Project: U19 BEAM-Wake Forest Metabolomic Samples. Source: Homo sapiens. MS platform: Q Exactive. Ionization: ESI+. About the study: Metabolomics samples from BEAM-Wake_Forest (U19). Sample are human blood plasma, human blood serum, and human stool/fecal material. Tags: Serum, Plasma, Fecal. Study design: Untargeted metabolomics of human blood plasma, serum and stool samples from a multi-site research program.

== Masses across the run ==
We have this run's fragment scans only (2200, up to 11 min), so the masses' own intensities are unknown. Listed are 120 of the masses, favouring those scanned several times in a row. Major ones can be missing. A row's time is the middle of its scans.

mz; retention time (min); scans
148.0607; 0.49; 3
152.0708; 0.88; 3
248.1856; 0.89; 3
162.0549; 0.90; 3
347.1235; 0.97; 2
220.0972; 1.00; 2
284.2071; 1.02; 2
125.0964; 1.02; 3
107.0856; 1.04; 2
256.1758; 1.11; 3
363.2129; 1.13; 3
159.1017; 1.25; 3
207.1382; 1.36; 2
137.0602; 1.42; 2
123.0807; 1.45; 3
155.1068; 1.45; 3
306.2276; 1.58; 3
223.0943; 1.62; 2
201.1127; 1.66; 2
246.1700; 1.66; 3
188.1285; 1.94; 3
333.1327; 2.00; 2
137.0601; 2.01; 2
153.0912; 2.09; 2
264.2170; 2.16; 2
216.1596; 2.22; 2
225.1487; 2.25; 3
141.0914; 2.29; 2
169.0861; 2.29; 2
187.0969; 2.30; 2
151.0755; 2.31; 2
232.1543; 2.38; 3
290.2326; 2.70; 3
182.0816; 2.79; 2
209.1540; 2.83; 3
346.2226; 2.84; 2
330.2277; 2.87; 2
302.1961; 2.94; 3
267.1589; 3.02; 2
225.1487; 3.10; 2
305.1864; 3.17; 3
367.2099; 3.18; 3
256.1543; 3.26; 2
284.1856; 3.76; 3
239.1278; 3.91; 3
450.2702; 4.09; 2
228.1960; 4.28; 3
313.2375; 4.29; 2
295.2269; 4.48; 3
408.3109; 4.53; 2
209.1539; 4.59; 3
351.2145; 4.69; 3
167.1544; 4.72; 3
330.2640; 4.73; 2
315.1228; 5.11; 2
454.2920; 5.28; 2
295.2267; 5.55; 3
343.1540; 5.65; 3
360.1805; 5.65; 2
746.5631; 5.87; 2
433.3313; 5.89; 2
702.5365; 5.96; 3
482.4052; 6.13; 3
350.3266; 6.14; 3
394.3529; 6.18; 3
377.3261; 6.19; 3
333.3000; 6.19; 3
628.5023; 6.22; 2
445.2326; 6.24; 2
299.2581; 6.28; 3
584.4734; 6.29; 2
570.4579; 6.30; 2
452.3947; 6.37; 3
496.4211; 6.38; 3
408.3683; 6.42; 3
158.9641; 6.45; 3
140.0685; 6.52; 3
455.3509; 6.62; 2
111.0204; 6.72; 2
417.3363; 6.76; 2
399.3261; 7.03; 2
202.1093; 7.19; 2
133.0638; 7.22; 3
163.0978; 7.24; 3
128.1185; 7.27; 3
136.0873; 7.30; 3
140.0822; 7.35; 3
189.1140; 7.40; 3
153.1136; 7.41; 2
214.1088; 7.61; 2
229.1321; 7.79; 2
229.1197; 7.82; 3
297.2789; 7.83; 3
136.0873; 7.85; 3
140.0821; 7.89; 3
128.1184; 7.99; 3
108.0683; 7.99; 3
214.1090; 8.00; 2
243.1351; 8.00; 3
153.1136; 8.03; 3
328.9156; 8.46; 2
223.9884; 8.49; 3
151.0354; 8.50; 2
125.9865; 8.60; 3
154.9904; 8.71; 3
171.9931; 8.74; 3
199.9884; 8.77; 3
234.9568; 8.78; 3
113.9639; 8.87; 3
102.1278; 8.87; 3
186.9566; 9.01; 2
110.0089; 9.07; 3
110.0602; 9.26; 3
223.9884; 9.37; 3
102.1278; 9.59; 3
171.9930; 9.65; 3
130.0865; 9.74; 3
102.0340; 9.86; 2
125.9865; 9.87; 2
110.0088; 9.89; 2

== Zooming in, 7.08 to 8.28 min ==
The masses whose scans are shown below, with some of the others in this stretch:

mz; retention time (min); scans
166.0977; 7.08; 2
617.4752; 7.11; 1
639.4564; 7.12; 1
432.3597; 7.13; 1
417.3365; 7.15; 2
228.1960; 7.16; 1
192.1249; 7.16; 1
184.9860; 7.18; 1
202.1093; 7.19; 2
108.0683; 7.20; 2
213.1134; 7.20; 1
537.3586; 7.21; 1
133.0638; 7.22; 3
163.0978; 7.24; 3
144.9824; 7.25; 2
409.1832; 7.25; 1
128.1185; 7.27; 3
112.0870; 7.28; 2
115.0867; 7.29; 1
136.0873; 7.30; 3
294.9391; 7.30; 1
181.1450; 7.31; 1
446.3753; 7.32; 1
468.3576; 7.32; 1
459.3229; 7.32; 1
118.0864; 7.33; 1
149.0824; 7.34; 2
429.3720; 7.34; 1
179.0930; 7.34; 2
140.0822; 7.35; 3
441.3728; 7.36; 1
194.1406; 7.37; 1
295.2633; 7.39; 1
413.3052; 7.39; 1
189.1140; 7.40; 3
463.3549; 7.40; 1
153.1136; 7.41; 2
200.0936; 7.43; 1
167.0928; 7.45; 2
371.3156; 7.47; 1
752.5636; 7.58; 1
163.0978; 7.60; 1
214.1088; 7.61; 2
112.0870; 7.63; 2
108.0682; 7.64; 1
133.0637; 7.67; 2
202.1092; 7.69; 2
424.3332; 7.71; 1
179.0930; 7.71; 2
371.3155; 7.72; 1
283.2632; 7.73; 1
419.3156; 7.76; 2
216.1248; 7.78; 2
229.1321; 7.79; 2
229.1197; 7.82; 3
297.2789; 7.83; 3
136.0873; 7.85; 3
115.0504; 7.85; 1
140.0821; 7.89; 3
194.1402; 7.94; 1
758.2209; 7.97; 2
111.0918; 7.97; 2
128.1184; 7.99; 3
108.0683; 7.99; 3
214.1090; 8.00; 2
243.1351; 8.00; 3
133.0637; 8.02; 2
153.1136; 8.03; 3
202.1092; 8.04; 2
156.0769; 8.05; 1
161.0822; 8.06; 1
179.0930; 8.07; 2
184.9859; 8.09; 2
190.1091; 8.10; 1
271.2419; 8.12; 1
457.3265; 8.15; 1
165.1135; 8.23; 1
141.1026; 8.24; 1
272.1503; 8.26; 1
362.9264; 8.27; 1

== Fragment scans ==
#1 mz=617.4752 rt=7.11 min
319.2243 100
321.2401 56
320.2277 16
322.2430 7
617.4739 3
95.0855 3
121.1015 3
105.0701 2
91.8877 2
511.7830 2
Ion C36H66NaO6+, likely [M+Na]+ of C36H66O6; structure open.
Assigned peaks: 617.4739 C36H66NaO6+ (precursor); 321.2401 C18H34NaO3+; 319.2243 C18H32NaO3+

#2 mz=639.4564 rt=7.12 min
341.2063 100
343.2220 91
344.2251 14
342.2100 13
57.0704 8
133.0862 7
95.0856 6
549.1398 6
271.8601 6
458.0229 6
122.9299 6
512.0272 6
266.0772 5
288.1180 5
Comes out with scan 1, and the two masses fit one molecule, C36H66O6, as [M+Na]+ there and [M+2Na-H]+ here. Without that clue: By mass alone: 133.0862 C6H13O3+, 95.0856 C7H11+. Formula: undetermined. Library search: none.

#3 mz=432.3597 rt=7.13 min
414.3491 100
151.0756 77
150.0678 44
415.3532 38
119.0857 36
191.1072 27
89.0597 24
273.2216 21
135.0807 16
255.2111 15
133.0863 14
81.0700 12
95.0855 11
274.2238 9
Mass differences fit H2O to 414.3491. By mass alone: 151.0756 C9H11O2+, 135.0807 C9H11O+, 133.0863 C6H13O3+, 119.0857 C9H11+, 95.0855 C7H11+, 89.0597 C4H9O2+, 81.0700 C6H9+. Possible markers: 89.0597 (polyethylene glycol unit). Formula: undetermined. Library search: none.

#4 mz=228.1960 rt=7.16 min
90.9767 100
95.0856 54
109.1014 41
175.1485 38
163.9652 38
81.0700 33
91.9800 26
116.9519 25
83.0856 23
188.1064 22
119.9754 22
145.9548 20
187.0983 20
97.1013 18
Tentative composition C13H26NO2+. This spectrum alone may not be enough to confirm it.

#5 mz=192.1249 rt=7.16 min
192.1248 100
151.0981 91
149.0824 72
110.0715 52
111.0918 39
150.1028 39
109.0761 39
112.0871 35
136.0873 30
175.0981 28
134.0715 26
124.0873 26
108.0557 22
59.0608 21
Tentative composition C9H14N5+.
Assigned peaks: 192.1248 C9H14N5+ (precursor); 175.0981 C9H11N4+ (loss of NH3); 151.0981 C7H11N4+ (loss of C2H3N); 150.1028 C8H12N3+ (loss of CH2N2); 149.0824 C7H9N4+ (loss of C2H5N); 136.0873 C7H10N3+ (loss of C2H4N2); 134.0715 C7H8N3+ (loss of C2H6N2); 124.0873 C6H10N3+ (loss of C3H4N2); 112.0871 C5H10N3+ (loss of C4H4N2); 111.0918 C6H11N2+ (loss of C3H3N3); 110.0715 C5H8N3+ (loss of C4H6N2); 109.0761 C6H9N2+ (loss of C3H5N3); 108.0557 C5H6N3+ (loss of C4H8N2); 59.0608 C2H7N2+

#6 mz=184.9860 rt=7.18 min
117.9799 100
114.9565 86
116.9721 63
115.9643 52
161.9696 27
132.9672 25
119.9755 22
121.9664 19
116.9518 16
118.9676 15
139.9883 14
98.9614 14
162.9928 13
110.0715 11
Reads as inorganic or metal-containing ion. A better scan would help confirm this.

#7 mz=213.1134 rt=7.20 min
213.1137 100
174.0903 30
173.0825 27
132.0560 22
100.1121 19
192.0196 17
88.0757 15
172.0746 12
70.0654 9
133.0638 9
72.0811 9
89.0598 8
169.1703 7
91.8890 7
Tentative composition C12H13N4+. A better scan would help confirm this.

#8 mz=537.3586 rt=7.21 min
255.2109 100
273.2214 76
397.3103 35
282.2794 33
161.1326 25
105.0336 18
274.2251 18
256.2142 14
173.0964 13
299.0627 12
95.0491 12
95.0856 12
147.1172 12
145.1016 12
By mass alone: 161.1326 C12H17+, 147.1172 C11H15+, 145.1016 C11H13+, 95.0856 C7H11+, 95.0491 C6H7O+. Formula: undetermined. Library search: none.

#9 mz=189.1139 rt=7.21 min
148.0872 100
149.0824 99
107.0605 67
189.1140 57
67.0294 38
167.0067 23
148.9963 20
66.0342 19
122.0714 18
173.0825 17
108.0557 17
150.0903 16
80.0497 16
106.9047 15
Tentative composition C10H13N4+.
Assigned peaks: 189.1140 C10H13N4+ (precursor); 173.0825 C9H9N4+ (loss of CH4); 150.0903 C7H10N4+•; 149.0824 C7H9N4+ (loss of C3H4); 148.0872 C8H10N3+ (loss of C2H3N); 122.0714 C6H8N3+ (loss of C4H5N); 108.0557 C5H6N3+ (loss of C5H7N); 107.0605 C6H7N2+ (loss of C4H6N2); 80.0497 C5H6N+; 67.0294 C3H3N2+; 66.0342 C4H4N+

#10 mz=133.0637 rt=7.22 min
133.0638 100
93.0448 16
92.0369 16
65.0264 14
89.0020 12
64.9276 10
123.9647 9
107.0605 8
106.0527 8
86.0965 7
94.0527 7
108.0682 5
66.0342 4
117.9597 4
Mass differences fit HCN to 106.0527. By mass alone: 93.0448 C5H5N2+, 86.0965 C5H12N+, 66.0342 C4H4N+. Possible markers: 86.0965 (leucine or isoleucine immonium). Formula: undetermined. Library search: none.

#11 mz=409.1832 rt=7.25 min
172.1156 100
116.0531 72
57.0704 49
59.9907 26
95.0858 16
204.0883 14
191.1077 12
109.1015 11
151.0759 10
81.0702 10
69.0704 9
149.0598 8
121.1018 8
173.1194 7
Tentative composition C16H34KO9+. This ion alone may not settle the call. Some main peaks are unassigned, so the spectrum may be mixed.

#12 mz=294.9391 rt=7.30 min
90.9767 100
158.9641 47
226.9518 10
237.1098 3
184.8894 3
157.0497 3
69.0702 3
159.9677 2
Reads as salt cluster ion.

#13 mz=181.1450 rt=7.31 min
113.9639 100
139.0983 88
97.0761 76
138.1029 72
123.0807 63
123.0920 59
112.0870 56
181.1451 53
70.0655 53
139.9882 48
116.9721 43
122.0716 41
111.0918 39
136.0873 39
Tentative composition C9H17N4+. This spectrum alone may not be enough to confirm it.
Assigned peaks: 181.1451 C9H17N4+ (precursor); 139.0983 C6H11N4+ (loss of C3H6); 138.1029 C7H12N3+ (loss of C2H5N); 136.0873 C7H10N3+ (loss of C2H7N); 123.0920 C7H11N2+ (loss of C2H6N2); 122.0716 C6H8N3+ (loss of C3H9N); 112.0870 C5H10N3+ (loss of C4H7N); 111.0918 C6H11N2+ (loss of C3H6N2); 97.0761 C5H9N2+ (loss of C4H8N2); 70.0655 C4H8N+

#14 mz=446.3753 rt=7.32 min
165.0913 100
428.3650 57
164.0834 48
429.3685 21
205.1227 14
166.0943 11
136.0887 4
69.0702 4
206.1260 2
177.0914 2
Mass differences fit H2O to 428.3650. By mass alone: 165.0913 C10H13O2+. Tentative formulas, best first: C27H48N3O2+, score 0.47. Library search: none.

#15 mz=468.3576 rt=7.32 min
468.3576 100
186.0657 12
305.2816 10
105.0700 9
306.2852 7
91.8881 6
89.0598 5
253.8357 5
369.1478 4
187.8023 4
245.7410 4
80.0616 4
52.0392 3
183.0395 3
By mass alone: 105.0700 C8H9+, 89.0598 C4H9O2+. Possible markers: 89.0598 (polyethylene glycol unit). Formula: undetermined. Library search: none.

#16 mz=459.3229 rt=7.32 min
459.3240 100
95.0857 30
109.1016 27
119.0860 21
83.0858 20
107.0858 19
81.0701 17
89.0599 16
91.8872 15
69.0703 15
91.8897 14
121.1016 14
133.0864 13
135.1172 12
Ion C30H44NaO2+, likely [M+Na]+ of C30H44O2; structure open. This ion alone may not settle the call.
Assigned peaks: 459.3240 C30H44NaO2+ (precursor); 135.1172 C10H15+; 121.1016 C9H13+; 119.0860 C9H11+; 109.1016 C8H13+; 107.0858 C8H11+; 95.0857 C7H11+; 83.0858 C6H11+; 81.0701 C6H9+; 69.0703 C5H9+

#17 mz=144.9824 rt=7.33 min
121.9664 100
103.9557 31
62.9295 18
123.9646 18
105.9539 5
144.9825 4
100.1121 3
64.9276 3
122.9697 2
Reads as inorganic or metal-containing ion.

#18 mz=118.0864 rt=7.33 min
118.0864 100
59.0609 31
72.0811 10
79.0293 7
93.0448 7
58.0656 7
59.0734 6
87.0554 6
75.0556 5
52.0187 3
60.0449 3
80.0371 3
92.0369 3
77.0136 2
Composition C5H12NO2+; not identified further.

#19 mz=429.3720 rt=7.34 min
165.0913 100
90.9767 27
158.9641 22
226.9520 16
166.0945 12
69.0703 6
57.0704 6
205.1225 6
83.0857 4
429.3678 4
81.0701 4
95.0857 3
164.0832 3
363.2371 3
Ion C29H49O2+, likely [M+H]+ of C29H48O2; structure open.
Assigned peaks: 205.1225 C13H17O2+; 165.0913 C10H13O2+; 83.0857 C6H11+; 69.0703 C5H9+; 57.0704 C4H9+
Structure candidates, most likely first: 13% Cc1c(C)c2c(c(C)c1O)CCC(C)(C=CCC(C)CCCC(C)CCCC(C)C)O2 as [M+H]+; 7% Cc1c(C)c2c(c(C)c1O)CCC(C)(CCCC(C)CCCC(C)CCCC(C)(C)O)O2 as [M+H-H2O]+; 4% 13-hydroxy-alpha-tocopherol, Cc1c(C)c2c(c(C)c1O)CCC(C)(CCCC(C)CCCC(C)CCCC(C)CO)O2 as [M+H-H2O]+; 76% not listed

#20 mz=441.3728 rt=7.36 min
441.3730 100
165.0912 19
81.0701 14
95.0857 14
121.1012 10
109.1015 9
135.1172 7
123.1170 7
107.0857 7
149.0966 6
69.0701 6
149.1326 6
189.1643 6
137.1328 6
Ion C30H49O2+, likely [M+H]+ of C30H48O2; structure open.
Assigned peaks: 441.3730 C30H49O2+ (precursor); 189.1643 C14H21+; 165.0912 C10H13O2+; 149.1326 C11H17+; 149.0966 C10H13O+; 137.1328 C10H17+; 135.1172 C10H15+; 123.1170 C9H15+; 121.1012 C9H13+; 109.1015 C8H13+; 107.0857 C8H11+; 95.0857 C7H11+; 81.0701 C6H9+; 69.0701 C5H9+
Structure candidates for C30H48O2 [M+H]+, most likely first: 28% 11-oxo-beta-amyrin, CC1(C)CCC2(C)CCC3(C)C(=CC(=O)C4C5(C)CCC(O)C(C)(C)C5CCC43C)C2C1; 17% 11-oxo-alpha-amyrin, CC1CCC2(C)CCC3(C)C(=CC(=O)C4C5(C)CCC(O)C(C)(C)C5CCC43C)C2C1C; 55% not listed

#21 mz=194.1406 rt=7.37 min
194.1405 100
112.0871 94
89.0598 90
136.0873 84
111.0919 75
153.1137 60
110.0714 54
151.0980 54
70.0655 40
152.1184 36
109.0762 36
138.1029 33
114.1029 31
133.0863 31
Tentative composition C9H16N5+. A better scan would help confirm this.
Assigned peaks: 194.1405 C9H16N5+ (precursor); 153.1137 C7H13N4+ (loss of C2H3N); 152.1184 C8H14N3+ (loss of CH2N2); 151.0980 C7H11N4+ (loss of C2H5N); 138.1029 C7H12N3+ (loss of C2H4N2); 136.0873 C7H10N3+ (loss of C2H6N2); 114.1029 C5H12N3+ (loss of C4H4N2); 112.0871 C5H10N3+ (loss of C4H6N2); 111.0919 C6H11N2+ (loss of C3H5N3); 110.0714 C5H8N3+ (loss of C4H8N2); 109.0762 C6H9N2+ (loss of C3H7N3); 70.0655 C4H8N+

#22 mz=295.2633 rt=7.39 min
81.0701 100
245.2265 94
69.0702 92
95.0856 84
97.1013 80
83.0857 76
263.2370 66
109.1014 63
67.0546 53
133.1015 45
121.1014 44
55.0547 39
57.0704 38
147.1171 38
Tentatively the lipid FA 18:1;O methyl ester (C19H36O3, [M+H-H2O]+).
Assigned peaks: 263.2370 C18H31O+ (loss of CH4O); 245.2265 C18H29+; 147.1171 C11H15+; 133.1015 C10H13+; 121.1014 C9H13+; 109.1014 C8H13+; 97.1013 C7H13+; 95.0856 C7H11+; 83.0857 C6H11+; 81.0701 C6H9+; 69.0702 C5H9+; 67.0546 C5H7+; 57.0704 C4H9+; 55.0547 C4H7+

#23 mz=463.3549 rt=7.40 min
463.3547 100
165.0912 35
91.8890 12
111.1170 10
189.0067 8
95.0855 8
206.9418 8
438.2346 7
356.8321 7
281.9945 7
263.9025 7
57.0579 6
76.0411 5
Elutes with scan 20, and together they fit one molecule, C30H48O2, as [M+H]+ there and [M+Na]+ here. The ion is then C30H48NaO2+.

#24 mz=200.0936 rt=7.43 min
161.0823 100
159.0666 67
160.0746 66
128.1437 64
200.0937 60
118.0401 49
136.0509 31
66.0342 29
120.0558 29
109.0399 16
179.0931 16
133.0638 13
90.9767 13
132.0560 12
Tentative composition C10H10N5+. A better scan would help confirm this.
Assigned peaks: 200.0937 C10H10N5+ (precursor); 161.0823 C8H9N4+ (loss of C2HN); 160.0746 C8H8N4+•; 159.0666 C8H7N4+ (loss of C2H3N); 133.0638 C7H7N3+•; 132.0560 C7H6N3+ (loss of C3H4N2); 120.0558 C6H6N3+ (loss of C4H4N2); 118.0401 C6H4N3+ (loss of C4H6N2); 66.0342 C4H4N+

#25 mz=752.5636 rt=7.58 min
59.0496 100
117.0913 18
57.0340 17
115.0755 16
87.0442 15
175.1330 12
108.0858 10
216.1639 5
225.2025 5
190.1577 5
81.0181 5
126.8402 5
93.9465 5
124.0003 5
By mass alone: 117.0913 C6H13O2+, 115.0755 C6H11O2+, 87.0442 C4H7O2+, 59.0496 C3H7O+, 57.0340 C3H5O+. Formula: undetermined. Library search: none.

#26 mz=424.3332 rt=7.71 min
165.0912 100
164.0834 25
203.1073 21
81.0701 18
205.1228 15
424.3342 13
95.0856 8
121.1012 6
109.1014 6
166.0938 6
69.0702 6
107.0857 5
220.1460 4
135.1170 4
Precursor ion composition C29H44O2+; no structure assigned.
Assigned peaks: 424.3342 C29H44O2+ (precursor); 205.1228 C13H17O2+; 203.1073 C13H15O2+; 165.0912 C10H13O2+; 164.0834 C10H12O2+•; 135.1170 C10H15+; 121.1012 C9H13+; 109.1014 C8H13+; 107.0857 C8H11+; 95.0856 C7H11+; 81.0701 C6H9+; 69.0702 C5H9+

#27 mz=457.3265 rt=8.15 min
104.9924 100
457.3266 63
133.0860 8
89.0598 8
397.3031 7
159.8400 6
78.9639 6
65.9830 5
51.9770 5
By mass alone: 133.0860 C6H13O3+, 89.0598 C4H9O2+. Formula: undetermined. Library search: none.

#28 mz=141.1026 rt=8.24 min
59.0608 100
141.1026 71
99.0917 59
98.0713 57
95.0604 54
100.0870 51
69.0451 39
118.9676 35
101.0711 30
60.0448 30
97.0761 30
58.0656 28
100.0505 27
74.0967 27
Ion C7H13N2O+, likely [M+H]+ of C7H12N2O; structure open.
Assigned peaks: 141.1026 C7H13N2O+ (precursor); 101.0711 C4H9N2O+ (loss of C3H4); 99.0917 C5H11N2+ (loss of C2H2O); 97.0761 C5H9N2+ (loss of C2H4O); 95.0604 C5H7N2+ (loss of C2H6O); 74.0967 C4H12N+ (loss of C3HNO); 69.0451 C3H5N2+ (loss of C4H8O); 60.0448 C2H6NO+ (loss of C5H7N); 59.0608 C2H7N2+ (loss of C5H6O); 58.0656 C3H8N+ (loss of C4H5NO)

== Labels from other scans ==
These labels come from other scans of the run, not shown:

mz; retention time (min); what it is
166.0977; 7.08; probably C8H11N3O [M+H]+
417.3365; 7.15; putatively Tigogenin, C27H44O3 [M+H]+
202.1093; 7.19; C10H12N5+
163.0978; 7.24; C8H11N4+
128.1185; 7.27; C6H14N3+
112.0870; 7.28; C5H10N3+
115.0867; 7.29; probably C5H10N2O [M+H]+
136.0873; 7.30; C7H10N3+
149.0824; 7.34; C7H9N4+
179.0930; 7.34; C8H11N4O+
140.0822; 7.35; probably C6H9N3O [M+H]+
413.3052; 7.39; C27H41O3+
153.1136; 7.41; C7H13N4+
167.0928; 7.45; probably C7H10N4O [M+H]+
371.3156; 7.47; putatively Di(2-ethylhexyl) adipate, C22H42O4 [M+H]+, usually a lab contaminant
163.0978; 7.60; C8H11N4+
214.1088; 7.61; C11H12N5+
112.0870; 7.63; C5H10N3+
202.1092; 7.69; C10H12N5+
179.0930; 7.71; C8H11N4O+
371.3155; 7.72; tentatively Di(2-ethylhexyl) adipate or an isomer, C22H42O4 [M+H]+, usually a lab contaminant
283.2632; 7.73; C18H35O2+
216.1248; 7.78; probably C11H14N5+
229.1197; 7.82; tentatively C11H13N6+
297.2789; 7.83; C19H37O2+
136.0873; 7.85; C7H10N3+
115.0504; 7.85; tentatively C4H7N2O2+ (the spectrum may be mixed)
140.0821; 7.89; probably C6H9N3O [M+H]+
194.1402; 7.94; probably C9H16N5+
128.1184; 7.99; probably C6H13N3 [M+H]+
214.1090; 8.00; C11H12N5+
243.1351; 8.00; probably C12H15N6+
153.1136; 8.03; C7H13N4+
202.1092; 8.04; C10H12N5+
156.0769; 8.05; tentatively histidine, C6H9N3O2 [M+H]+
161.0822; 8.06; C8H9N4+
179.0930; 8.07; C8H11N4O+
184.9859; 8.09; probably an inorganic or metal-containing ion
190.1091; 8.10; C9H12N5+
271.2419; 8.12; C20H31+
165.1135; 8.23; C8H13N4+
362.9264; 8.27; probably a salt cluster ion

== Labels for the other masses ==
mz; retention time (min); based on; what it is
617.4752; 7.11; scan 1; probably C36H66O6 [M+Na]+
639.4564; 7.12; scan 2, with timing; probably [M+2Na-H]+ of the molecule that gives 617.4752 (C36H66O6)
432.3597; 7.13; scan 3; no label
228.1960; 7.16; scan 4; tentatively C13H26NO2+
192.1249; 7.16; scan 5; tentatively C9H14N5+
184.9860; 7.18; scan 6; probably an inorganic or metal-containing ion
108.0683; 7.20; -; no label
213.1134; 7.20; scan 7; tentatively C12H13N4+
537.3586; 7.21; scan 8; no label
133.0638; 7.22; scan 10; no label
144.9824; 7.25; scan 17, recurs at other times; probably an inorganic or metal-containing ion (perhaps background, or a peak's tail)
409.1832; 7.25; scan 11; tentatively C16H34KO9+ (the spectrum may be mixed)
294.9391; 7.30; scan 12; probably a salt cluster ion
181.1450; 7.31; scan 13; tentatively C9H17N4+
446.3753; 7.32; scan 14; no label
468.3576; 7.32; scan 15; no label
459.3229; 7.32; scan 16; probably C30H44O2 [M+Na]+
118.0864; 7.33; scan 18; probably C5H12NO2+
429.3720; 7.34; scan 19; probably C29H48O2 [M+H]+
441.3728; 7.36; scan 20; probably C30H48O2 [M+H]+
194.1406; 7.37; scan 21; tentatively C9H16N5+
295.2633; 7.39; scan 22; tentatively FA 18:1;O methyl ester, C19H36O3 [M+H-H2O]+
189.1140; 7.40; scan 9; tentatively C10H13N4+
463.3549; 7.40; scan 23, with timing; probably [M+Na]+ of the molecule that gives 441.3728 (C30H48O2)
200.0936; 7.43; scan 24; tentatively C10H10N5+
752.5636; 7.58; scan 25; no label
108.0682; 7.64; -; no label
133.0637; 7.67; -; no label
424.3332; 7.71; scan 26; C29H44O2+
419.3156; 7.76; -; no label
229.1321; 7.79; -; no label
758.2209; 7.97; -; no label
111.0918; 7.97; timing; probably [M+H-NH3]+ of the molecule that gives 128.1184 (C6H13N3)
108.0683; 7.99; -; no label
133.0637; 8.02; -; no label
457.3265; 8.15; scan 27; no label
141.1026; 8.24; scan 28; probably C7H12N2O [M+H]+
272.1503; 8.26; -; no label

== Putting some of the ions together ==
- At 7.11 min, 2 masses probably come from one molecule, C36H66O6: 617.4752 [M+Na]+ and 639.4564 [M+2Na-H]+.
- At 7.36 min, 2 masses probably come from one molecule, C30H48O2: 441.3728 [M+H]+ and 463.3549 [M+Na]+.
- At 7.99 min, 2 masses probably come from one molecule, C6H13N3: 128.1184 [M+H]+ and 111.0918 [M+H-NH3]+.